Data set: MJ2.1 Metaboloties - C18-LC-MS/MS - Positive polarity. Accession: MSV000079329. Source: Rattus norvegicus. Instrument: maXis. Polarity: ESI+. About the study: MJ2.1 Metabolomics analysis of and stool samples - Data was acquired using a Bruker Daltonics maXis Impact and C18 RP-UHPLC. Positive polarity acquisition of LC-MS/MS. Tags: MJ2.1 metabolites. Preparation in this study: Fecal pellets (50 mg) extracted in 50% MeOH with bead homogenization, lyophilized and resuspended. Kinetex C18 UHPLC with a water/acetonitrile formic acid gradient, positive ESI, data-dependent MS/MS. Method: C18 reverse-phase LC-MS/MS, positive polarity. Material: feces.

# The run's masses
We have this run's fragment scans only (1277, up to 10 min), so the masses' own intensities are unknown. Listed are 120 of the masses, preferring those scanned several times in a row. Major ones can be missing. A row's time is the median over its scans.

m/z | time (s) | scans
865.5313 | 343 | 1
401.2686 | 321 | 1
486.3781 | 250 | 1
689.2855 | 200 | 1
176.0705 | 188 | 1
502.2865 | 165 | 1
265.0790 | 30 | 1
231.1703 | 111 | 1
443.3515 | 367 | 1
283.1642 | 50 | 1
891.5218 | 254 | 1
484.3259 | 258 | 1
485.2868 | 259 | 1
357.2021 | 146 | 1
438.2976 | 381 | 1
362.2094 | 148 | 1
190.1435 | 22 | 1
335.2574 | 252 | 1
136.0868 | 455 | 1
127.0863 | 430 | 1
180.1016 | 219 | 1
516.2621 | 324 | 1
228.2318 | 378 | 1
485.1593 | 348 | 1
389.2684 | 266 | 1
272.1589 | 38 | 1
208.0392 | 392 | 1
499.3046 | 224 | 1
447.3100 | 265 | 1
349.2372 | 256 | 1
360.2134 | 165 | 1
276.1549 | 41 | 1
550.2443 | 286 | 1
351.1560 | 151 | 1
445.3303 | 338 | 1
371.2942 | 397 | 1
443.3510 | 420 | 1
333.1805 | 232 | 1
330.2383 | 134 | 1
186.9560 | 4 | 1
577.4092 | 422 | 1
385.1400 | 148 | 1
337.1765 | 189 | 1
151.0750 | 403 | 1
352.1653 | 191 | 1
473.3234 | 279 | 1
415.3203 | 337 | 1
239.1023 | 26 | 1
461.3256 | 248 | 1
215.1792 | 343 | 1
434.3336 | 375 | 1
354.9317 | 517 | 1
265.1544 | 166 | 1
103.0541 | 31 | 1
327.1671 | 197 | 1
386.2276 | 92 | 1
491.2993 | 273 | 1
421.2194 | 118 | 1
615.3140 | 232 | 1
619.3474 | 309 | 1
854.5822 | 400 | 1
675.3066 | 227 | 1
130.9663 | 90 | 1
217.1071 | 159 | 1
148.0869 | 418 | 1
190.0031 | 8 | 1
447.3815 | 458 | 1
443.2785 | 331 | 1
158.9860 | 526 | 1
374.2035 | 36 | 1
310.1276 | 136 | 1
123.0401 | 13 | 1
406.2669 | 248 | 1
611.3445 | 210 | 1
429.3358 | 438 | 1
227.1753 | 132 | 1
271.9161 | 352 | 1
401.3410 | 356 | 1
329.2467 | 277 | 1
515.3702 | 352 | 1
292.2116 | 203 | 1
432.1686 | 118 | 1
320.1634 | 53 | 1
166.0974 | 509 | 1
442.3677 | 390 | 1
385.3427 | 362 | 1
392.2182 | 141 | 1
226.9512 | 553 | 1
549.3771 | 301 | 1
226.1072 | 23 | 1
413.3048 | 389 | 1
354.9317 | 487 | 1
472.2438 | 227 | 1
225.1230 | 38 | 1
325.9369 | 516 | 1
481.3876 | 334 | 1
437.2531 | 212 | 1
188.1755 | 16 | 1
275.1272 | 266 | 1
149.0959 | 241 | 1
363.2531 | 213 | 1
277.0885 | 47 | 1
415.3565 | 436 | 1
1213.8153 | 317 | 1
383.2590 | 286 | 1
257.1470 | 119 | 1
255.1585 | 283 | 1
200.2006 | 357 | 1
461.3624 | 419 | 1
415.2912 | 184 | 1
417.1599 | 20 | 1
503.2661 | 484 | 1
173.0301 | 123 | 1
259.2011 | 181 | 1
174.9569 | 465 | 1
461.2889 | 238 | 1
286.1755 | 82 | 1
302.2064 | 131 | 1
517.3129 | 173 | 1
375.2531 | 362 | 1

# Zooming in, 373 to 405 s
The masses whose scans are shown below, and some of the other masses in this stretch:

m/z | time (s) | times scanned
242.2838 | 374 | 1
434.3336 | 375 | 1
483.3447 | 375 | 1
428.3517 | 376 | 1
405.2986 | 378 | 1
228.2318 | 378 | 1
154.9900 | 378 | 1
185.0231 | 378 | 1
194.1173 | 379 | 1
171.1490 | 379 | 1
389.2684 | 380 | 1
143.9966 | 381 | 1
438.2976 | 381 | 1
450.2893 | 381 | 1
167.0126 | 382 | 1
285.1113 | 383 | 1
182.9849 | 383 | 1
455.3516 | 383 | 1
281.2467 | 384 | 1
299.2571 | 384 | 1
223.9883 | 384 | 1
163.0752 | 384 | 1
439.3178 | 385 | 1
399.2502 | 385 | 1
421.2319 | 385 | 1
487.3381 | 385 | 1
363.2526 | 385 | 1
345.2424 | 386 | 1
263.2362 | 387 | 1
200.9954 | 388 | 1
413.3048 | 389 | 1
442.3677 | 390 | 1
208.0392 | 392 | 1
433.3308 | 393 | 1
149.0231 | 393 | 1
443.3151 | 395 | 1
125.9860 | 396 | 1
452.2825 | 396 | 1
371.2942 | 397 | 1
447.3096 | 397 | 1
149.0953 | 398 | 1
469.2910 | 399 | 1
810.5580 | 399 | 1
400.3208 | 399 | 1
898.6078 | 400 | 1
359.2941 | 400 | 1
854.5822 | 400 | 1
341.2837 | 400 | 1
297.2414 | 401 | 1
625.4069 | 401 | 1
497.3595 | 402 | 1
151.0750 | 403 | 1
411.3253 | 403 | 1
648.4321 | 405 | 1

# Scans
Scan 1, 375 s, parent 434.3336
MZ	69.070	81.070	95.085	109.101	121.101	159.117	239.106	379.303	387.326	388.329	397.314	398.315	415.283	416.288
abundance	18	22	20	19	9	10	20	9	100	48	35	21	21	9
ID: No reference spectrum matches. Formula: undetermined. Low-mass fragments fit 159.117 C12H15+, 121.101 C9H13+, 109.101 C8H13+, 95.085 C7H11+, 81.070 C6H9+, 69.070 C5H9+.

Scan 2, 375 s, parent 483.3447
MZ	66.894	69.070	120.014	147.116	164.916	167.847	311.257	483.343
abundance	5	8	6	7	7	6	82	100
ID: C29H48NaO4+; most likely C29H48O4 as [M+Na]+. No structure assigned. Another ion of the same compound would help confirm this. (p = 0.75).
Annotated peaks: 69.070 C5H9+; 147.116 C11H15+; 311.257 C19H35O3+; 483.343 C29H48NaO4+ precursor

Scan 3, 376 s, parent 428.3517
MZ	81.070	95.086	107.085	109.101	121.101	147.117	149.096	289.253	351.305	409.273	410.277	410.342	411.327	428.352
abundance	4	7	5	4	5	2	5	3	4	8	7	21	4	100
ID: Best ion formula, uncertain: C28H46NO2+. (p = 0.81).
Annotated peaks: 81.070 C6H9+; 95.086 C7H11+; 107.085 C8H11+; 109.101 C8H13+; 121.101 C9H13+; 147.117 C11H15+; 149.096 C10H13O+; 289.253 C20H33O+; 351.305 C26H39+ (loss of C2H7NO2); 410.342 C28H44NO+ (loss of H2O); 428.352 C28H46NO2+ precursor

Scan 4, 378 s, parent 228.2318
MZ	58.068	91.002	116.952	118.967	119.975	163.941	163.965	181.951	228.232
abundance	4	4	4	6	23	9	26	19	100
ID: Reads as inorganic or metal-containing ion. (p = 0.80)

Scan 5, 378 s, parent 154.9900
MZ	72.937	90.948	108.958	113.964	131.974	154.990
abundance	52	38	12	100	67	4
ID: Reads as inorganic or metal-containing ion. (p = 0.80)

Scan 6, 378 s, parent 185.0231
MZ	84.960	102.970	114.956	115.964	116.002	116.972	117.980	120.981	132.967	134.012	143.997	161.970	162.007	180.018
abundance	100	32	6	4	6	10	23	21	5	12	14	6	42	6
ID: Likely calcium adduct ion: CaC5H9N2O3+. (p = 0.93)

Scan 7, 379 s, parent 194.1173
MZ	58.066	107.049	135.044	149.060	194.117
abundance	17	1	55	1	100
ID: Tentatively (4-carboxyphenyl)methyl-trimethylazanium, C[N+](C)(C)Cc1ccc(C(=O)O)cc1 (C11H16NO2, [M]+). (p = 0.58).
Chance of each structure for C11H16NO2 [M]+: (4-carboxyphenyl)methyl-trimethylazanium, C[N+](C)(C)Cc1ccc(C(=O)O)cc1, p=58%; (3-carboxyphenyl)methyl-trimethylazanium, C[N+](C)(C)Cc1cccc(C(=O)O)c1, p=6%; something else, p=36%
Annotated peaks: 58.066 C3H8N+; 135.044 C8H7O2+ (loss of C3H9N); 194.117 C11H16NO2+ precursor

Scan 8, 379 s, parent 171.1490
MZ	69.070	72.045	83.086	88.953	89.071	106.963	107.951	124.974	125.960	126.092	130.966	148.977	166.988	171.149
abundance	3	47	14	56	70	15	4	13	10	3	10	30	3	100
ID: C9H19N2O+; most likely C9H18N2O as [M+H]+. No structure assigned.

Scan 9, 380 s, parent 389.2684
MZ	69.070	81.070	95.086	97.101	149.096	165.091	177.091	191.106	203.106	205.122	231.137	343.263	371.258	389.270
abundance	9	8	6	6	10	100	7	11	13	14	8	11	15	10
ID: Composition C24H37O4+; not identified further. (p = 1.00).
Annotated peaks: 69.070 C5H9+; 81.070 C6H9+; 95.086 C7H11+; 97.101 C7H13+; 149.096 C10H13O+; 165.091 C10H13O2+; 177.091 C11H13O2+; 191.106 C12H15O2+; 203.106 C13H15O2+; 205.122 C13H17O2+; 231.137 C15H19O2+; 343.263 C23H35O2+ (loss of CH2O2); 371.258 C24H35O3+ (loss of H2O); 389.270 C24H37O4+ precursor

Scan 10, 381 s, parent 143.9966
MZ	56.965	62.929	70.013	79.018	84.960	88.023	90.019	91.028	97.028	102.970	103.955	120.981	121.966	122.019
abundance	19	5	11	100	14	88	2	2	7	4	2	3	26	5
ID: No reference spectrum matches. Formula: undetermined. Low-mass fragments fit 97.028 C5H5O2+, 79.018 C5H3O+.

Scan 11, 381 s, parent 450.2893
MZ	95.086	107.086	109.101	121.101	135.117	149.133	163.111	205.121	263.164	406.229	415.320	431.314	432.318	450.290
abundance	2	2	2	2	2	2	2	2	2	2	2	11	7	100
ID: Best ion formula, uncertain: C22H44NO6S+. This scan alone may not settle the call.

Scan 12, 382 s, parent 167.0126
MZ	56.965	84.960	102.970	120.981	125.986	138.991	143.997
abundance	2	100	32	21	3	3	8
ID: Reads as inorganic or metal-containing ion. (p = 0.80)

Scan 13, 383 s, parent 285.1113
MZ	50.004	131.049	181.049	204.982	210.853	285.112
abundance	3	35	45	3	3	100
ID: C17H17O4+; most likely C17H16O4 as [M+H]+. No structure assigned. (p = 0.88).
Chance of each structure for C17H16O4 [M+H]+: Alpinetin Methyl Ether, COc1cc(OC)c2c(c1)OC(c1ccccc1)CC2=O, p=28%; Flavokawain b, COc1cc(O)c(C(=O)C=Cc2ccccc2)c(OC)c1, p=10%; COc1cc2c(c(O)c1C)C(=O)CC(c1ccccc1)O2, p=4%; 2',4'-dihydroxy-3'-methyl-6'-methoxychalcone, COc1cc(O)c(C)c(O)c1C(=O)C=Cc1ccccc1, p=3%; something else, p=55%
Annotated peaks: 131.049 C9H7O+; 181.049 C9H9O4+; 285.112 C17H17O4+ precursor

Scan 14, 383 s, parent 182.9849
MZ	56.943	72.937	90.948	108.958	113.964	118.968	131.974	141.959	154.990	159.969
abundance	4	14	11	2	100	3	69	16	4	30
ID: Reads as inorganic or metal-containing ion. (p = 0.80)

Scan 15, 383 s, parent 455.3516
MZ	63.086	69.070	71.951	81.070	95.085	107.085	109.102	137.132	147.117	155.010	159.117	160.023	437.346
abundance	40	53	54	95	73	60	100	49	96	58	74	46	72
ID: Composition C30H47O3+; not identified further. (p = 1.00).
Annotated peaks: 69.070 C5H9+; 81.070 C6H9+; 95.085 C7H11+; 107.085 C8H11+; 109.102 C8H13+; 137.132 C10H17+; 147.117 C11H15+; 159.117 C12H15+

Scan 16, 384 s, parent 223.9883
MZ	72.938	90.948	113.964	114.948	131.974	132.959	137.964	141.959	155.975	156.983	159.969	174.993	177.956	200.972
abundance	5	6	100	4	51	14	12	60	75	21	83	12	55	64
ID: Reads as inorganic or metal-containing ion. (p = 0.80)

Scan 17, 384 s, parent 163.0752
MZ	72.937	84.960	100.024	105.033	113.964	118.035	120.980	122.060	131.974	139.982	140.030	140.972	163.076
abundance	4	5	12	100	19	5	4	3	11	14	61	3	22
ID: Composition C10H11O2+; not identified further.

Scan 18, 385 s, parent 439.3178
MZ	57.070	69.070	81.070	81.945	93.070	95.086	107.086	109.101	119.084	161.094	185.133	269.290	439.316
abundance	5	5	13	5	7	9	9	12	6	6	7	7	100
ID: C27H44NaO3+; most likely C27H44O3 as [M+Na]+. No structure assigned. (p = 0.89). Class: Steroids and steroid derivatives.
Annotated peaks: 57.070 C4H9+; 69.070 C5H9+; 81.070 C6H9+; 93.070 C7H9+; 95.086 C7H11+; 107.086 C8H11+; 109.101 C8H13+; 161.094 C9H14NaO+; 185.133 C14H17+; 439.316 C27H44NaO3+ precursor

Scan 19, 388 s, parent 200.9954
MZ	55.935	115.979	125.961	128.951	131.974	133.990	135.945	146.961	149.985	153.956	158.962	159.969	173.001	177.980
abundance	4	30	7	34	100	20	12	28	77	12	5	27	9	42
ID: Reads as inorganic or metal-containing ion. (p = 0.80)

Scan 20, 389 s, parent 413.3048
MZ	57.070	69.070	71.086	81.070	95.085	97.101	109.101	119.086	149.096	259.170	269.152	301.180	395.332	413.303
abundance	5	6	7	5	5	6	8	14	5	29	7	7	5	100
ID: Best ion formula, uncertain: C27H41O3+. (p = 0.70).
Chance of each structure for C27H40O3 [M+H]+: CC(C)CCCC(C)C1CC(=O)C2=C3C(=O)CC4CC(=O)CCC4(C)C3CCC21C, p=15%; CC(C)CCCC(C)C1C(=O)C=C2C3CC(=O)C4CC(=O)CCC4(C)C3CCC21C (in silico), p=3%; something else, p=82%
Annotated peaks: 57.070 C4H9+; 69.070 C5H9+; 71.086 C5H11+; 81.070 C6H9+; 95.085 C7H11+; 97.101 C7H13+; 109.101 C8H13+; 119.086 C9H11+; 149.096 C10H13O+; 259.170 C17H23O2+; 301.180 C19H25O3+; 413.303 C27H41O3+ precursor

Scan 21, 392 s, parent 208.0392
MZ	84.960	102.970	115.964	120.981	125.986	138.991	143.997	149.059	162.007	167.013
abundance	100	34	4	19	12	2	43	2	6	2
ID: Likely calcium adduct ion: CaC7H10N3O2+. (p = 0.80)

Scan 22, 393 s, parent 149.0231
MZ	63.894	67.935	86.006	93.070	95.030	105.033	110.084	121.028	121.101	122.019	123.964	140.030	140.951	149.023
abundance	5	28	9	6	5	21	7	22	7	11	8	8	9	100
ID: Best ion formula, uncertain: C8H5O3+.

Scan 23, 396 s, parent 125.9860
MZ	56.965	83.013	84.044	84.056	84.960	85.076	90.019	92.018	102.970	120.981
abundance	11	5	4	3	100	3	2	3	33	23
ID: Likely calcium adduct ion: CaC3H4NO2+. (p = 0.65)

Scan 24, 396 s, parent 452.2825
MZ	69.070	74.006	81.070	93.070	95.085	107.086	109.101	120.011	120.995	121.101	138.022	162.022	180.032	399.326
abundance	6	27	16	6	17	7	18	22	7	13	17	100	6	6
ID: Tentatively CC(=O)NC(CS(=O)CC=C(C)CCC=C(C)CCC=C(C)CCC=C(C)C)C(=O)O (C25H41NO4S, [M+H]+). (p = 0.52).
Chance of each structure for C25H41NO4S [M+H]+: CC(=O)NC(CS(=O)CC=C(C)CCC=C(C)CCC=C(C)CCC=C(C)C)C(=O)O, p=52%; something else, p=48%
Annotated peaks: 69.070 C5H9+; 74.006 C2H4NS+; 81.070 C6H9+; 93.070 C7H9+; 95.085 C7H11+; 107.086 C8H11+; 109.101 C8H13+; 120.011 C3H6NO2S+; 120.995 C3H5O3S+; 121.101 C9H13+; 138.022 C3H8NO3S+; 162.022 C5H8NO3S+; 180.032 C5H10NO4S+

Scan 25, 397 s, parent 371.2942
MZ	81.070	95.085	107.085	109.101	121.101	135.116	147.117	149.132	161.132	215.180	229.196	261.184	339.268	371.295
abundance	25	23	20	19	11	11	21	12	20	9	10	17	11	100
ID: [M+H-2H2O]+ of C25H42O4; probably Methyl Deoxycholate, COC(=O)CCC(C)C1CCC2C3CCC4CC(O)CCC4(C)C3CC(O)C12C or a near isomer. (p = 0.80).
Chance of each structure: Methyl Deoxycholate, COC(=O)CCC(C)C1CCC2C3CCC4CC(O)CCC4(C)C3CC(O)C12C as [M+H-2H2O]+, p=23%; COC(=O)CCC(C)C1CCC2C3C(O)CC4CC(O)CCC4(C)C3CCC12C as [M+H-2H2O]+, p=6%; COC(=O)CCC(C)C1CCC2C3CCC4C=CCCC4(C)C3CC(O)C12C as [M+H-H2O]+, p=5%; COC(=O)CCC(C)C1CCC2C3CCC4CC(O)CCC4(C)C3C(O)CC12C as [M+H-2H2O]+, p=5%; CC(CCC(=O)O)C1(C)CCC2C3C(O)CC4CC(O)CCC4(C)C3CCC21C as [M+H-2H2O]+, p=3%; something else, p=58%
Annotated peaks: 81.070 C6H9+; 95.085 C7H11+; 107.085 C8H11+; 109.101 C8H13+; 121.101 C9H13+; 135.116 C10H15+; 147.117 C11H15+; 149.132 C11H17+; 161.132 C12H17+; 215.180 C16H23+; 229.196 C17H25+; 261.184 C17H25O2+; 339.268 C24H35O+ (loss of CH4O); 371.295 C25H39O2+ precursor

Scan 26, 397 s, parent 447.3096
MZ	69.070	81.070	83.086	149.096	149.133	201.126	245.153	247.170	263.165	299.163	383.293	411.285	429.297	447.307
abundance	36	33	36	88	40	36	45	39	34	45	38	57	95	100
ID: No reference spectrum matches. Formula: undetermined. Neutral losses: CH2O2 + H2O to 383.293. Low-mass fragments fit 149.133 C11H17+, 149.096 C10H13O+, 83.086 C6H11+, 81.070 C6H9+, 69.070 C5H9+.

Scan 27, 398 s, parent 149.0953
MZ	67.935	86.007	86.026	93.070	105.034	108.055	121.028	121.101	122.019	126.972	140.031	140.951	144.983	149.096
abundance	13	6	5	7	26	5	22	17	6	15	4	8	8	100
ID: Best ion formula, uncertain: C10H13O+. This scan alone may not settle the call.

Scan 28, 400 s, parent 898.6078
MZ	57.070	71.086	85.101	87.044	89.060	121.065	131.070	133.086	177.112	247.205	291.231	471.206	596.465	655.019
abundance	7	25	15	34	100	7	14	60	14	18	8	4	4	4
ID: [M+NH4]+ of C45H84O16; a weak lead is CCCCCCCCCc1ccc(OCCOCCOCCOCCOCCOCCOCCOCCOCCOCCOCCOCCOCCOCCOCCO)cc1 or something close to it. (p = 0.52). Class: Phenol ethers.
Chance of each structure for C45H84O16 [M+NH4]+: CCCCCCCCCc1ccc(OCCOCCOCCOCCOCCOCCOCCOCCOCCOCCOCCOCCOCCOCCOCCO)cc1, p=38%; CCCCCCCCCc1ccccc1OCCOCCOCCOCCOCCOCCOCCOCCOCCOCCOCCOCCOCCOCCOCCO, p=6%; CCC(C)CCC(CC)c1ccc(OCCOCCOCCOCCOCCOCCOCCOCCOCCOCCOCCOCCOCCOCCOCCO)cc1, p=4%; CCCCCCC(C)(C)c1ccc(OCCOCCOCCOCCOCCOCCOCCOCCOCCOCCOCCOCCOCCOCCOCCO)cc1, p=4%; CCCCCC(C)(CC)c1ccc(OCCOCCOCCOCCOCCOCCOCCOCCOCCOCCOCCOCCOCCOCCOCCO)cc1, p=3%; something else, p=45%
Annotated peaks: 57.070 C4H9+; 71.086 C5H11+; 85.101 C6H13+; 87.044 C4H7O2+; 89.060 C4H9O2+; 121.065 C8H9O+; 131.070 C6H11O3+; 133.086 C6H13O3+; 177.112 C8H17O4+; 247.205 C17H27O+; 291.231 C19H31O2+

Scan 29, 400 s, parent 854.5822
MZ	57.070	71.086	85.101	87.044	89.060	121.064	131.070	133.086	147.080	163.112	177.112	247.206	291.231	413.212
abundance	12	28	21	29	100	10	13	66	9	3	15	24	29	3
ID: [M+NH4]+ of C43H80O15; a weak lead is CCCCCCCCCc1ccc(OCCOCCOCCOCCOCCOCCOCCOCCOCCOCCOCCOCCOCCOCCO)cc1 or something close to it. (p = 0.52).
Chance of each structure for C43H80O15 [M+NH4]+: CCCCCCCCCc1ccc(OCCOCCOCCOCCOCCOCCOCCOCCOCCOCCOCCOCCOCCOCCO)cc1, p=33%; CCC(C)CCC(CC)c1ccc(OCCOCCOCCOCCOCCOCCOCCOCCOCCOCCOCCOCCOCCOCCO)cc1, p=6%; CCCCCCC(C)(C)c1ccc(OCCOCCOCCOCCOCCOCCOCCOCCOCCOCCOCCOCCOCCOCCO)cc1, p=4%; something else, p=57%
Annotated peaks: 57.070 C4H9+; 71.086 C5H11+; 85.101 C6H13+; 87.044 C4H7O2+; 89.060 C4H9O2+; 121.064 C8H9O+; 131.070 C6H11O3+; 133.086 C6H13O3+; 147.080 C10H11O+; 177.112 C8H17O4+; 247.206 C17H27O+

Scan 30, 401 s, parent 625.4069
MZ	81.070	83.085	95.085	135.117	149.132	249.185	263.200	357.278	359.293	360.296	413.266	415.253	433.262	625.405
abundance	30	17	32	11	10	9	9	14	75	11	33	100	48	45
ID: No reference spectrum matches. Formula: undetermined. Low-mass fragments fit 149.132 C11H17+, 135.117 C10H15+, 95.085 C7H11+, 83.085 C6H11+, 81.070 C6H9+.

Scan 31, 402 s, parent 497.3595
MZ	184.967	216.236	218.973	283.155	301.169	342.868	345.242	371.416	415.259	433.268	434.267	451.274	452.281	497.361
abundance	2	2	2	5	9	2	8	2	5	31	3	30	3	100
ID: Best ion formula, uncertain: C30H50NaO4+. This scan alone may not settle the call.

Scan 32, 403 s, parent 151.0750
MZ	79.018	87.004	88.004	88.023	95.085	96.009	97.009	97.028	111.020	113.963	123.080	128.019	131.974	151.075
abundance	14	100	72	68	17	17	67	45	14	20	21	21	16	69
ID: Best ion formula, uncertain: C9H11O2+. Possibly formed in the source. Some main peaks are unassigned, so the spectrum may be mixed.

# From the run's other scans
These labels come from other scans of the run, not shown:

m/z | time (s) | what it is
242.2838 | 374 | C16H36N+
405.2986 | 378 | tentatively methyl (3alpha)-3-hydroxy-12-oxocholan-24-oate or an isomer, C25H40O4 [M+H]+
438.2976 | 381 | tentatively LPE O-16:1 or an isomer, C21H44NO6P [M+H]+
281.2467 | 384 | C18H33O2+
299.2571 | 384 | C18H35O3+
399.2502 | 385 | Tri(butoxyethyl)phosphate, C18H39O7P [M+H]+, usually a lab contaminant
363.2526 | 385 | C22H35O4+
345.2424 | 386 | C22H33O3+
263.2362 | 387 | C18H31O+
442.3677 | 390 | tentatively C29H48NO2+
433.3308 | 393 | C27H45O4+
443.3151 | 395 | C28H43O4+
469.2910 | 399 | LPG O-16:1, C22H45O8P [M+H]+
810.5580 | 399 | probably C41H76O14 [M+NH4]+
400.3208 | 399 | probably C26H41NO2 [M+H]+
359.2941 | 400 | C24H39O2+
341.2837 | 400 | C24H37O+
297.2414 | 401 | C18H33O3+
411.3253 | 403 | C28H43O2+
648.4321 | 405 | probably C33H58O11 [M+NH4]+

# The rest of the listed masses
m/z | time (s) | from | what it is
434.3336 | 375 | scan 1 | unassigned
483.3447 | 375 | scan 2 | probably C29H48O4 [M+Na]+
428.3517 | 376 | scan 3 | tentatively C28H46NO2+
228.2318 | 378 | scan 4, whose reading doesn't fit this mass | unassigned
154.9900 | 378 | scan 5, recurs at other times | probably an inorganic or metal-containing ion (perhaps background, or a peak's tail)
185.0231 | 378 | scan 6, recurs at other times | probably a calcium adduct ion (perhaps background, or a peak's tail)
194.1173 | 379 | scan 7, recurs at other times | tentatively (4-carboxyphenyl)methyl-trimethylazanium, C11H16NO2 [M]+, usually a lab contaminant (perhaps background, or a peak's tail)
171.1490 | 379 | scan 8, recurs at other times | probably C9H18N2O [M+H]+ (perhaps background, or a peak's tail)
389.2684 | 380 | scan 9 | C24H37O4+
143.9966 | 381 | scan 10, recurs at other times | unassigned (perhaps background, or a peak's tail)
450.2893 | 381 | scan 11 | tentatively C22H44NO6S+
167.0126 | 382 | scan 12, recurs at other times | probably an inorganic or metal-containing ion (perhaps background, or a peak's tail)
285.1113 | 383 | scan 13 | probably C17H16O4 [M+H]+
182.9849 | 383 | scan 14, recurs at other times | probably an inorganic or metal-containing ion (perhaps background, or a peak's tail)
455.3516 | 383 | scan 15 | C30H47O3+
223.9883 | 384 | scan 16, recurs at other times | probably an inorganic or metal-containing ion (perhaps background, or a peak's tail)
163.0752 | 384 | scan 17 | probably C10H11O2+
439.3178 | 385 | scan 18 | probably C27H44O3 [M+Na]+
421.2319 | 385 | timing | probably [M+Na]+ of the molecule that gives 399.2502 (Tri(butoxyethyl)phosphate), usually a lab contaminant
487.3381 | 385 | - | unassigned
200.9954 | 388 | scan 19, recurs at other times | probably an inorganic or metal-containing ion (perhaps background, or a peak's tail)
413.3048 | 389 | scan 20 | tentatively C27H41O3+
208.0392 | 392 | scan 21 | probably a calcium adduct ion
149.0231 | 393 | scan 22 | tentatively C8H5O3+
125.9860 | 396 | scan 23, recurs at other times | probably a calcium adduct ion (perhaps background, or a peak's tail)
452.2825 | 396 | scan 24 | tentatively CC(=O)NC(CS(=O)CC=C(C)CCC=C(C)CCC=C(C)CCC=C(C)C)C(=O)O, C25H41NO4S [M+H]+
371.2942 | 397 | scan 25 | likely Methyl Deoxycholate or an isomer, C25H42O4 [M+H-2H2O]+
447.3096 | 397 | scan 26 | unassigned
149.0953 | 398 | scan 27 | tentatively C10H13O+
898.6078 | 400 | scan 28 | tentatively CCCCCCCCCc1ccc(OCCOCCOCCOCCOCCOCCOCCOCCOCCOCCOCCOCCOCCOCCOCCO)cc1 or an isomer, C45H84O16 [M+NH4]+, usually a lab contaminant
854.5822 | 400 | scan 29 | tentatively CCCCCCCCCc1ccc(OCCOCCOCCOCCOCCOCCOCCOCCOCCOCCOCCOCCOCCOCCO)cc1 or an isomer, C43H80O15 [M+NH4]+, usually a lab contaminant
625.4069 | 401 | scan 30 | unassigned
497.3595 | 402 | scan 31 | tentatively C30H50NaO4+
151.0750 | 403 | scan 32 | tentatively C9H11O2+ (the spectrum may be mixed)

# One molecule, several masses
- At 385 s, 2 masses probably come from one molecule, Tri(butoxyethyl)phosphate (C18H39O7P), usually a lab contaminant: 399.2502 [M+H]+ and 421.2319 [M+Na]+.